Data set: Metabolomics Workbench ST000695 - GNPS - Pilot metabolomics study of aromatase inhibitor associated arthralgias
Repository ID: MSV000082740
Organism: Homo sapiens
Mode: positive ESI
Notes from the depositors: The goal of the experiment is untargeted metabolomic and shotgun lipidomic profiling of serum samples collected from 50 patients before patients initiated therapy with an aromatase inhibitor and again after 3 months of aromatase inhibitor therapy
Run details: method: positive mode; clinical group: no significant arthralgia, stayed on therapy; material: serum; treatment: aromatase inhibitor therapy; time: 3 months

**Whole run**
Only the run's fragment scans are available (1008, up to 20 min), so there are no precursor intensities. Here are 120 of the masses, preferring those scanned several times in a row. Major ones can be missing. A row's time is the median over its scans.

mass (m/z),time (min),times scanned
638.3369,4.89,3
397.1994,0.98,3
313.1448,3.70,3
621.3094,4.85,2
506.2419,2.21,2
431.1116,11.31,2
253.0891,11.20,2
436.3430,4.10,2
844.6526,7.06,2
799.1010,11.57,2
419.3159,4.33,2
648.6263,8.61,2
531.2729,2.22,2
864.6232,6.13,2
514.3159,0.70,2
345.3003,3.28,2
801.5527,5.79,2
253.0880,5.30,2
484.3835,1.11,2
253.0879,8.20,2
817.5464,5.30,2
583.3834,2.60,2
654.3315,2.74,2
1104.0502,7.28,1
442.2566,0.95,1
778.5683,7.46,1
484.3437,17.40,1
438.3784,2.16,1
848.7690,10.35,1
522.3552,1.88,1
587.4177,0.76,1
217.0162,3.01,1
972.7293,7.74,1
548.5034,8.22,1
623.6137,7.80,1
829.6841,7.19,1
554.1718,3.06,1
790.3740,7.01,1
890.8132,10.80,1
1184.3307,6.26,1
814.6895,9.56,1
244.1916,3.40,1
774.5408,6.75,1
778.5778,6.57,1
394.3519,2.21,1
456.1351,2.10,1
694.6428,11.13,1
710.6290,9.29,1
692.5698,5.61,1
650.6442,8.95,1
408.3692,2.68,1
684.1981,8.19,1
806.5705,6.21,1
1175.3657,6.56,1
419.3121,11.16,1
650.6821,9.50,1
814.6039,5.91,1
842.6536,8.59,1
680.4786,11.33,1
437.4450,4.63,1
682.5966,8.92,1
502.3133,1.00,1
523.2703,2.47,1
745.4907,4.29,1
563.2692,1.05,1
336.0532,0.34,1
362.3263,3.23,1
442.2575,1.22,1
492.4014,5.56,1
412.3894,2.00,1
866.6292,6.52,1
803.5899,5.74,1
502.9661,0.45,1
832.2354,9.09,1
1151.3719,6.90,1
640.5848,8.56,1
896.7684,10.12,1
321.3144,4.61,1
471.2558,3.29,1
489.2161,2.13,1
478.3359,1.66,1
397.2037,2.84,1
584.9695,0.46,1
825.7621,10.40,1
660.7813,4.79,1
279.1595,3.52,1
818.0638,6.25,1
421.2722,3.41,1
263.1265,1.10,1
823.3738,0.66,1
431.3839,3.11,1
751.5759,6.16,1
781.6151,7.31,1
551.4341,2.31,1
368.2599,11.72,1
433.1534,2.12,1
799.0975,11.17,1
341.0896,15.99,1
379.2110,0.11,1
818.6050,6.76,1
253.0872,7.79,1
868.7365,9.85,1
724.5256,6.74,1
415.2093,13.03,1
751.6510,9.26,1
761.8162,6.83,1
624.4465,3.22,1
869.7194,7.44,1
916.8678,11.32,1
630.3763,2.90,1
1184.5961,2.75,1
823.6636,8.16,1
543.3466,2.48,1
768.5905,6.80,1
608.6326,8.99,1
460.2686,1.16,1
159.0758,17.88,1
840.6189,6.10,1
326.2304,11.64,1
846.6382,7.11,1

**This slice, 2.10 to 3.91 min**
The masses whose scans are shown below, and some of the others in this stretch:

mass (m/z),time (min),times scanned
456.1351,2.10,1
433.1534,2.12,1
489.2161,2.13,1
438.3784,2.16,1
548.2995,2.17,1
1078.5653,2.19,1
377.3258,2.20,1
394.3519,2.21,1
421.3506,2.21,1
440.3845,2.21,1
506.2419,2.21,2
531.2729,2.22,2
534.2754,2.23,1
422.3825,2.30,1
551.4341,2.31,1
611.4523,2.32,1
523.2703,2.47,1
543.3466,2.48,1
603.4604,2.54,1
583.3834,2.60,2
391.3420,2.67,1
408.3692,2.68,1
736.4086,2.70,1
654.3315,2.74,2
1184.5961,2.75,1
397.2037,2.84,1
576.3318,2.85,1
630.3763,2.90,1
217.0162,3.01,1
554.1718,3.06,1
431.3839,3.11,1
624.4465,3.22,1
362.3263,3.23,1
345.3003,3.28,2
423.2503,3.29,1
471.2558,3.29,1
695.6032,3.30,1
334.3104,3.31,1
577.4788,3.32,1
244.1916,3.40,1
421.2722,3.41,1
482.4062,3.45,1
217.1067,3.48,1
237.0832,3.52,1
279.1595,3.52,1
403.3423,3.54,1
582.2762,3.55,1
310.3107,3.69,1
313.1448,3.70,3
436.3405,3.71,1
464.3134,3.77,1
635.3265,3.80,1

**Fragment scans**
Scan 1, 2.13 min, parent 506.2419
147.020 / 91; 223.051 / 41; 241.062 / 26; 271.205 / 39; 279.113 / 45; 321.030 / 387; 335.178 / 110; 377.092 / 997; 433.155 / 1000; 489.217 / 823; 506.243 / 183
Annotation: Ion C23H42NO7P2+, likely [M+NH4]+ of C23H38O7P2; structure open.
Peak formulas, by exact mass: 147.020 = C5H8O3P+; 321.030 = C11H15O7P2+; 377.092 = C15H23O7P2+; 433.155 = C19H31O7P2+; 489.217 = C23H39O7P2+; 506.243 = C23H42NO7P2+ precursor
Chance of each structure for C23H38O7P2 [M+NH4]+: CC(C)(C)c1cc(C(C)(C)C)c(OP2OCC3(CO2)COP(=O)(O)OC3)c(C(C)(C)C)c1 (in silico): 0.18; not listed: 0.82

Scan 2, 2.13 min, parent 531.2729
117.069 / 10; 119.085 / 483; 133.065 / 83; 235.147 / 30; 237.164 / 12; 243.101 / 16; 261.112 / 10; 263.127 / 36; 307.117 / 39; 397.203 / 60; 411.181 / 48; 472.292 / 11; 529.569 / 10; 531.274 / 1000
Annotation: Tentative composition C33H39O6+. Another ion of the same compound would help confirm this.
Peak formulas, by exact mass: 119.085 = C9H11+; 133.065 = C9H9O+; 235.147 = C18H19+; 263.127 = C15H19O4+; 307.117 = C16H19O6+; 397.203 = C24H29O5+; 411.181 = C24H27O6+; 531.274 = C33H39O6+ precursor

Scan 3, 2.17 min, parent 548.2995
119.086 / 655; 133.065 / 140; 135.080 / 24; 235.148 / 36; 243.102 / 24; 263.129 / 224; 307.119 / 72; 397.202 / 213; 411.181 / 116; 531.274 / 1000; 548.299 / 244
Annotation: Ion C33H42NO6+, likely [M+NH4]+ of C33H38O6; structure open.
Peak formulas, by exact mass: 119.086 = C9H11+; 133.065 = C9H9O+; 263.129 = C15H19O4+; 307.119 = C16H19O6+; 397.202 = C24H29O5+; 411.181 = C24H27O6+; 531.274 = C33H39O6+; 548.299 = C33H42NO6+ precursor

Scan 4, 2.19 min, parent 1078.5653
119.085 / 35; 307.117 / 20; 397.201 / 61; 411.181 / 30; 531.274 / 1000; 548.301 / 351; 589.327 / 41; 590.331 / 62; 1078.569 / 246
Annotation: Comes out with scan 3, and the two masses fit one molecule, C33H38O6, as [M+NH4]+ there and [2M+NH4]+ here. The ion is then C66H80NO12+.

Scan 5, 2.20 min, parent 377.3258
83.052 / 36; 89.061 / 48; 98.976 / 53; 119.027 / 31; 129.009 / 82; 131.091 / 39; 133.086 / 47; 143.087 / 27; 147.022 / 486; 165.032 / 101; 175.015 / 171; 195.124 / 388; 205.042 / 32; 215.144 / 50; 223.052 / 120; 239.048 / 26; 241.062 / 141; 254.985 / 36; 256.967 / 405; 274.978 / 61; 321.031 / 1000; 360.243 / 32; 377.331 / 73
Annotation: Tentative composition C21H45O5+.

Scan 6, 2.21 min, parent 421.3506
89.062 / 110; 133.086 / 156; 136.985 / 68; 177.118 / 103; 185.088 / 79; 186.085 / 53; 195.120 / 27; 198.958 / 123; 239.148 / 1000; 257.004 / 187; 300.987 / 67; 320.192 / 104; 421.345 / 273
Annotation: Ion C23H49O6+, likely [M+H]+ of C23H48O6; structure open. This scan alone may not settle the call.
Peak formulas, by exact mass: 239.148 = C10H23O6+
Chance of each structure for C23H48O6 [M+H]+: 2-[2-[2-[2-(2-tridecoxyethoxy)ethoxy]ethoxy]ethoxy]ethanol, CCCCCCCCCCCCCOCCOCCOCCOCCOCCO: 0.12; CCCCCCCCCC(CCC)OCCOCCOCCOCCOCCO: 0.03; not listed: 0.85

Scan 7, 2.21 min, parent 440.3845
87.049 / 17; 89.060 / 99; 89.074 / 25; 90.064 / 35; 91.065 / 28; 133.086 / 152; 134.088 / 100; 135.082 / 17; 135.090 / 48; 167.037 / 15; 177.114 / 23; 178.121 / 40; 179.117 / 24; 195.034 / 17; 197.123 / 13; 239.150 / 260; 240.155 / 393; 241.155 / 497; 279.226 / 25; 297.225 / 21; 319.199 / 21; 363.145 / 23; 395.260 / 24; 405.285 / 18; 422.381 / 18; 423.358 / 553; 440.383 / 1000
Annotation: Tentative composition C23H52NO6+. What was isolated is the M+2 isotope of that ion.

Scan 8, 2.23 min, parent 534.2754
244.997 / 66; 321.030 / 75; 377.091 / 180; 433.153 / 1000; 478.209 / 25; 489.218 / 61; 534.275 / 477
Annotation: Candidate ion formulas, none certain: C29H41KN3O4+, score 0.43.

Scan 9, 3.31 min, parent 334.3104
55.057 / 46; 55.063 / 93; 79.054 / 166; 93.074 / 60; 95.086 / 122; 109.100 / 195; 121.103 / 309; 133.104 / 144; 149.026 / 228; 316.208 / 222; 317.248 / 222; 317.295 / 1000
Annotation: By mass alone: 95.086 C7H11+, 79.054 C6H7+.

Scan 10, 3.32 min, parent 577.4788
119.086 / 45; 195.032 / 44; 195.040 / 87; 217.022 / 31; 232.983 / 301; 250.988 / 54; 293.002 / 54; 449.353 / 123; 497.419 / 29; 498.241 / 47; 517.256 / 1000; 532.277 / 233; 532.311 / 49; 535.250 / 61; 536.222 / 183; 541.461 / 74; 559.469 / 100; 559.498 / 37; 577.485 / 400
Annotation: Tentative composition C36H65O5+. This scan alone may not settle the call. Some main peaks are unassigned, so the spectrum may be mixed.

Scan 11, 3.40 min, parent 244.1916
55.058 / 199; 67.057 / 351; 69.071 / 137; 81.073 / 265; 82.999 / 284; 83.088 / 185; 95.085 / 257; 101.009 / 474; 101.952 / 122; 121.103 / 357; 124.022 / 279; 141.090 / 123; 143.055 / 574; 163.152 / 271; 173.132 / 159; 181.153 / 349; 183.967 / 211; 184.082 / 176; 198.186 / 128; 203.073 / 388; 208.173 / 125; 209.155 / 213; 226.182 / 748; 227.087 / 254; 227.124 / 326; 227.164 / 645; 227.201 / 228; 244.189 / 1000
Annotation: Tentative composition C13H26NO3+. Some main peaks are unassigned, so the spectrum may be mixed.

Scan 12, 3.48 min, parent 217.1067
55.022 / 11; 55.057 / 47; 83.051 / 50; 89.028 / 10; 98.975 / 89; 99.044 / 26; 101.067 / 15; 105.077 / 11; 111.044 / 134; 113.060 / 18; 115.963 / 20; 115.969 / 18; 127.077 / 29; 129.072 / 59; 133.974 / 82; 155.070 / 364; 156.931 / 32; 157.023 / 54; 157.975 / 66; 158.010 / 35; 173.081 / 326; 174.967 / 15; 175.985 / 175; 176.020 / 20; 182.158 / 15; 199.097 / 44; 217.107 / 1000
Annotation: [M+H]+ of C10H16O5; probably Lactone G (AA-DEG), O=C1CCCCC(=O)OCCOCCO1 or a near isomer.
Peak formulas, by exact mass: 99.044 = C5H7O2+; 111.044 = C6H7O2+; 113.060 = C6H9O2+; 155.070 = C8H11O3+; 173.081 = C8H13O4+; 199.097 = C10H15O4+; 217.107 = C10H17O5+ precursor
Chance of each structure: Lactone G (AA-DEG), O=C1CCCCC(=O)OCCOCCO1 as [M+H]+: 0.33; bis(2-hydroxyethyl) hexanedioate, O=C(CCCCC(=O)OCCO)OCCO as [M+H-H2O]+: 0.07; not listed: 0.60

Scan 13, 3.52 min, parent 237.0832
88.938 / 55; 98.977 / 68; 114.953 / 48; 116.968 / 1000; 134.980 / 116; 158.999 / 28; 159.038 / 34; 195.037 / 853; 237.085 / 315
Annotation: Likely inorganic or metal-containing ion.

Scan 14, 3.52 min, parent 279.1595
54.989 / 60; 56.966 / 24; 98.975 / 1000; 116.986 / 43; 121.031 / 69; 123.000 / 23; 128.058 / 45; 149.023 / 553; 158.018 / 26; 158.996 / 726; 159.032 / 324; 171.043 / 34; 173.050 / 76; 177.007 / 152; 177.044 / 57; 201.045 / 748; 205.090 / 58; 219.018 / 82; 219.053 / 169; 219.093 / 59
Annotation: Probably not a sample metabolite as such: calcium adduct ion, CaC10H27N2O4+.

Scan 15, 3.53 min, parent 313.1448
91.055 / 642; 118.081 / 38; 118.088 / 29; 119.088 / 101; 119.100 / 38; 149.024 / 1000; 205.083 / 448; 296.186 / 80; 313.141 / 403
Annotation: [M+H]+ of C19H20O4; a weak lead is Benzyl butyl phthalate, CCCCOC(=O)c1ccccc1C(=O)OCc1ccccc1 or something close to it. This scan alone may not settle the call.
Peak formulas, by exact mass: 91.055 = C7H7+; 149.024 = C8H5O3+; 313.141 = C19H21O4+ precursor

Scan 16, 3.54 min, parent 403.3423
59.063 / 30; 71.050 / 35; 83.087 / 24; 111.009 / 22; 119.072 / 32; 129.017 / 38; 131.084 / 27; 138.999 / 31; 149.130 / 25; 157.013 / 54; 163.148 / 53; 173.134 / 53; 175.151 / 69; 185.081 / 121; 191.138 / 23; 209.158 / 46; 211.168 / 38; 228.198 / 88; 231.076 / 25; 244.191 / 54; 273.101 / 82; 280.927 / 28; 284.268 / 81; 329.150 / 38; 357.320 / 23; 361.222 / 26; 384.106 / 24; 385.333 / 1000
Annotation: Ion C23H47O5+, likely [M+H]+ of C23H46O5; structure open. This scan alone may not settle the call.
Peak formulas, by exact mass: 163.148 = C12H19+; 173.134 = C13H17+; 385.333 = C23H45O4+
Chance of each structure for C23H46O5 [M+H]+: [3-hydroxy-2,2-bis(hydroxymethyl)propyl] octadecanoate, CCCCCCCCCCCCCCCCCC(=O)OCC(CO)(CO)CO: 0.31; [2-hydroxy-3-(2-hydroxyethoxy)propyl] octadecanoate, CCCCCCCCCCCCCCCCCC(=O)OCC(O)COCCO: 0.06; CC(CCC(C(=O)OCC(CO)(CO)CO)C(C)CC(C)(C)C)CC(C)(C)C: 0.06; CC(C)CCCCCCCCCCCCCCC(=O)OCC(CO)(CO)CO: 0.04; not listed: 0.53

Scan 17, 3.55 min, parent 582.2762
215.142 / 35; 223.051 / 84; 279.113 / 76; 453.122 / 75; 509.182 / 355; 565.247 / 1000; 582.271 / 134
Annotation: Tentative composition C29H46NO7P2+.
Peak formulas, by exact mass: 453.122 = C21H27O7P2+; 509.182 = C25H35O7P2+; 565.247 = C29H43O7P2+; 582.271 = C29H46NO7P2+ precursor

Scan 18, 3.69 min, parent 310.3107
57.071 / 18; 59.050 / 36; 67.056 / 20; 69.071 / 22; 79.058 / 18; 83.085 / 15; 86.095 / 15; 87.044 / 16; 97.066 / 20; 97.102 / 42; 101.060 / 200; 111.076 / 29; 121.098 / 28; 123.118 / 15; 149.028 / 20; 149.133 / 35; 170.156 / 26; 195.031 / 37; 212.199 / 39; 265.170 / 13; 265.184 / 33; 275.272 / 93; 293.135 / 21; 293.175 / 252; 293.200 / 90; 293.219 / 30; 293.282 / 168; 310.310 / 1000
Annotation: The ion is C20H40NO+. This scan alone may not settle the call.

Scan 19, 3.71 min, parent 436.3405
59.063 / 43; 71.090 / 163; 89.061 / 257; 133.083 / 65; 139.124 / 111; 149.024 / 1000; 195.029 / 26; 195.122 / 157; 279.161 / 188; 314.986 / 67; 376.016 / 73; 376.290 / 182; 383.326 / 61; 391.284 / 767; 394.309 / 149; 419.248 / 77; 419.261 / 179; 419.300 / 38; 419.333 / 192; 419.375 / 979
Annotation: Losses from the precursor: C2H7N to 391.284. By mass alone: 139.124 C8H15N2+.

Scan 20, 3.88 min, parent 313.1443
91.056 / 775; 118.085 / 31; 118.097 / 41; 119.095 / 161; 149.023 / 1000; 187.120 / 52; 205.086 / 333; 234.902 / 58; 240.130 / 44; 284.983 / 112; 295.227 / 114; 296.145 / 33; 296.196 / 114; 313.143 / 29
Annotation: [M+H]+ of C19H20O4; a weak lead is Benzyl butyl phthalate, CCCCOC(=O)c1ccccc1C(=O)OCc1ccccc1 or something close to it. This scan alone may not settle the call.
Peak formulas, by exact mass: 149.023 = C8H5O3+; 205.086 = C12H13O3+; 313.143 = C19H21O4+ precursor
Chance of each structure for C19H20O4 [M+H]+: Benzyl butyl phthalate, CCCCOC(=O)c1ccccc1C(=O)OCc1ccccc1: 0.30; not listed: 0.70

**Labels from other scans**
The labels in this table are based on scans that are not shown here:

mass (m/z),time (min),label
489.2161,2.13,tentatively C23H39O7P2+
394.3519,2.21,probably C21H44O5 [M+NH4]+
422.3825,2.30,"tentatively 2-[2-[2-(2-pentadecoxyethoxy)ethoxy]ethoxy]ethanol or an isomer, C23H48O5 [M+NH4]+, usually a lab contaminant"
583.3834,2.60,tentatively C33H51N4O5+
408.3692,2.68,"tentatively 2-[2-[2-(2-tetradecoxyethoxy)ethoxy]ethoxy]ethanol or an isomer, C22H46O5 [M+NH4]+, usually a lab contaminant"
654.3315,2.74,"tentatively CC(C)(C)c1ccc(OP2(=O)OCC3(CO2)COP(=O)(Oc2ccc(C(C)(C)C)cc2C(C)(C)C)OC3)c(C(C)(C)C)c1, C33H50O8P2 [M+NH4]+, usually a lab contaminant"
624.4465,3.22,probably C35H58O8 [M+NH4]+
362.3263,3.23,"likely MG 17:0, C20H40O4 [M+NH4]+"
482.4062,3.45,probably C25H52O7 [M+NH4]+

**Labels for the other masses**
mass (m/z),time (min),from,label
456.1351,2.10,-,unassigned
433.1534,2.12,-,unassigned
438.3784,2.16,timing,probably [M+NH4]+ of the molecule that gives 421.3506 (C23H48O6)
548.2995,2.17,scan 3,probably C33H38O6 [M+NH4]+
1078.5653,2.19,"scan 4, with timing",probably [2M+NH4]+ of the molecule that gives 548.2995 (C33H38O6)
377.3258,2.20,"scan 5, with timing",probably [M+H]+ of the molecule that gives 394.3519 (C21H44O5)
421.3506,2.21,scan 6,probably C23H48O6 [M+H]+
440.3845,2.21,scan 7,perhaps an isotope peak of C23H52NO6+
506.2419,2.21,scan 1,probably C23H38O7P2 [M+NH4]+
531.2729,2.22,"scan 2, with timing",probably [M+H]+ of the molecule that gives 548.2995 (C33H38O6)
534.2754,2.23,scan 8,unassigned
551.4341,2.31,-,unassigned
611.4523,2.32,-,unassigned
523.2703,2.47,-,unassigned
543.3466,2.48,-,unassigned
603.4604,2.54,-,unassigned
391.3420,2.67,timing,"probably [M+H]+ of the molecule that gives 408.3692 (C22H46O5), usually a lab contaminant"
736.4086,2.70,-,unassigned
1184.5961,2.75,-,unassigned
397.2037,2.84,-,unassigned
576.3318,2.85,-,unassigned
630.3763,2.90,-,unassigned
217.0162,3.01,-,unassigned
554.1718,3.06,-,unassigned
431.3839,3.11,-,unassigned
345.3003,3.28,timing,probably [M+H]+ of the molecule that gives 362.3263 (likely MG 17:0)
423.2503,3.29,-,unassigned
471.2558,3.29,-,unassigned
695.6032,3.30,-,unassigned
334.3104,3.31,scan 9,unassigned
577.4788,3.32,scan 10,tentatively C36H65O5+ (the spectrum may be mixed)
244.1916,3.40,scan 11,tentatively C13H26NO3+ (the spectrum may be mixed)
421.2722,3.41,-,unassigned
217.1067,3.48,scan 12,"likely Lactone G (AA-DEG) or an isomer, C10H16O5 [M+H]+, usually a lab contaminant"
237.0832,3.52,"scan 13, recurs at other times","probably an inorganic or metal-containing ion (perhaps background, or a peak's tail)"
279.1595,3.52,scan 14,probably a calcium adduct ion
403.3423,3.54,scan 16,probably C23H46O5 [M+H]+
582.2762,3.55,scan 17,tentatively C29H46NO7P2+
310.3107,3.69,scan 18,probably C20H40NO+
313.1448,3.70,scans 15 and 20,"tentatively Benzyl butyl phthalate or an isomer, C19H20O4 [M+H]+, usually a lab contaminant"
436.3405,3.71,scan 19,unassigned
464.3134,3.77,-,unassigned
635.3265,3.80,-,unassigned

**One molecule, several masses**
- At 2.17 min, 3 masses probably come from one molecule, C33H38O6: 548.2995 [M+NH4]+, 531.2729 [M+H]+ and 1078.5653 [2M+NH4]+.
- At 2.21 min, 2 masses probably come from one molecule, C21H44O5: 394.3519 [M+NH4]+ and 377.3258 [M+H]+.
- At 2.21 min, 2 masses probably come from one molecule, C23H48O6: 421.3506 [M+H]+ and 438.3784 [M+NH4]+.
- At 2.68 min, 2 masses probably come from one molecule, tentatively 2-[2-[2-(2-tetradecoxyethoxy)ethoxy]ethoxy]ethanol or an isomer (C22H46O5), usually a lab contaminant: 408.3692 [M+NH4]+ and 391.3420 [M+H]+.
- At 3.23 min, 2 masses probably come from one molecule, likely MG 17:0 (C20H40O4): 362.3263 [M+NH4]+ and 345.3003 [M+H]+.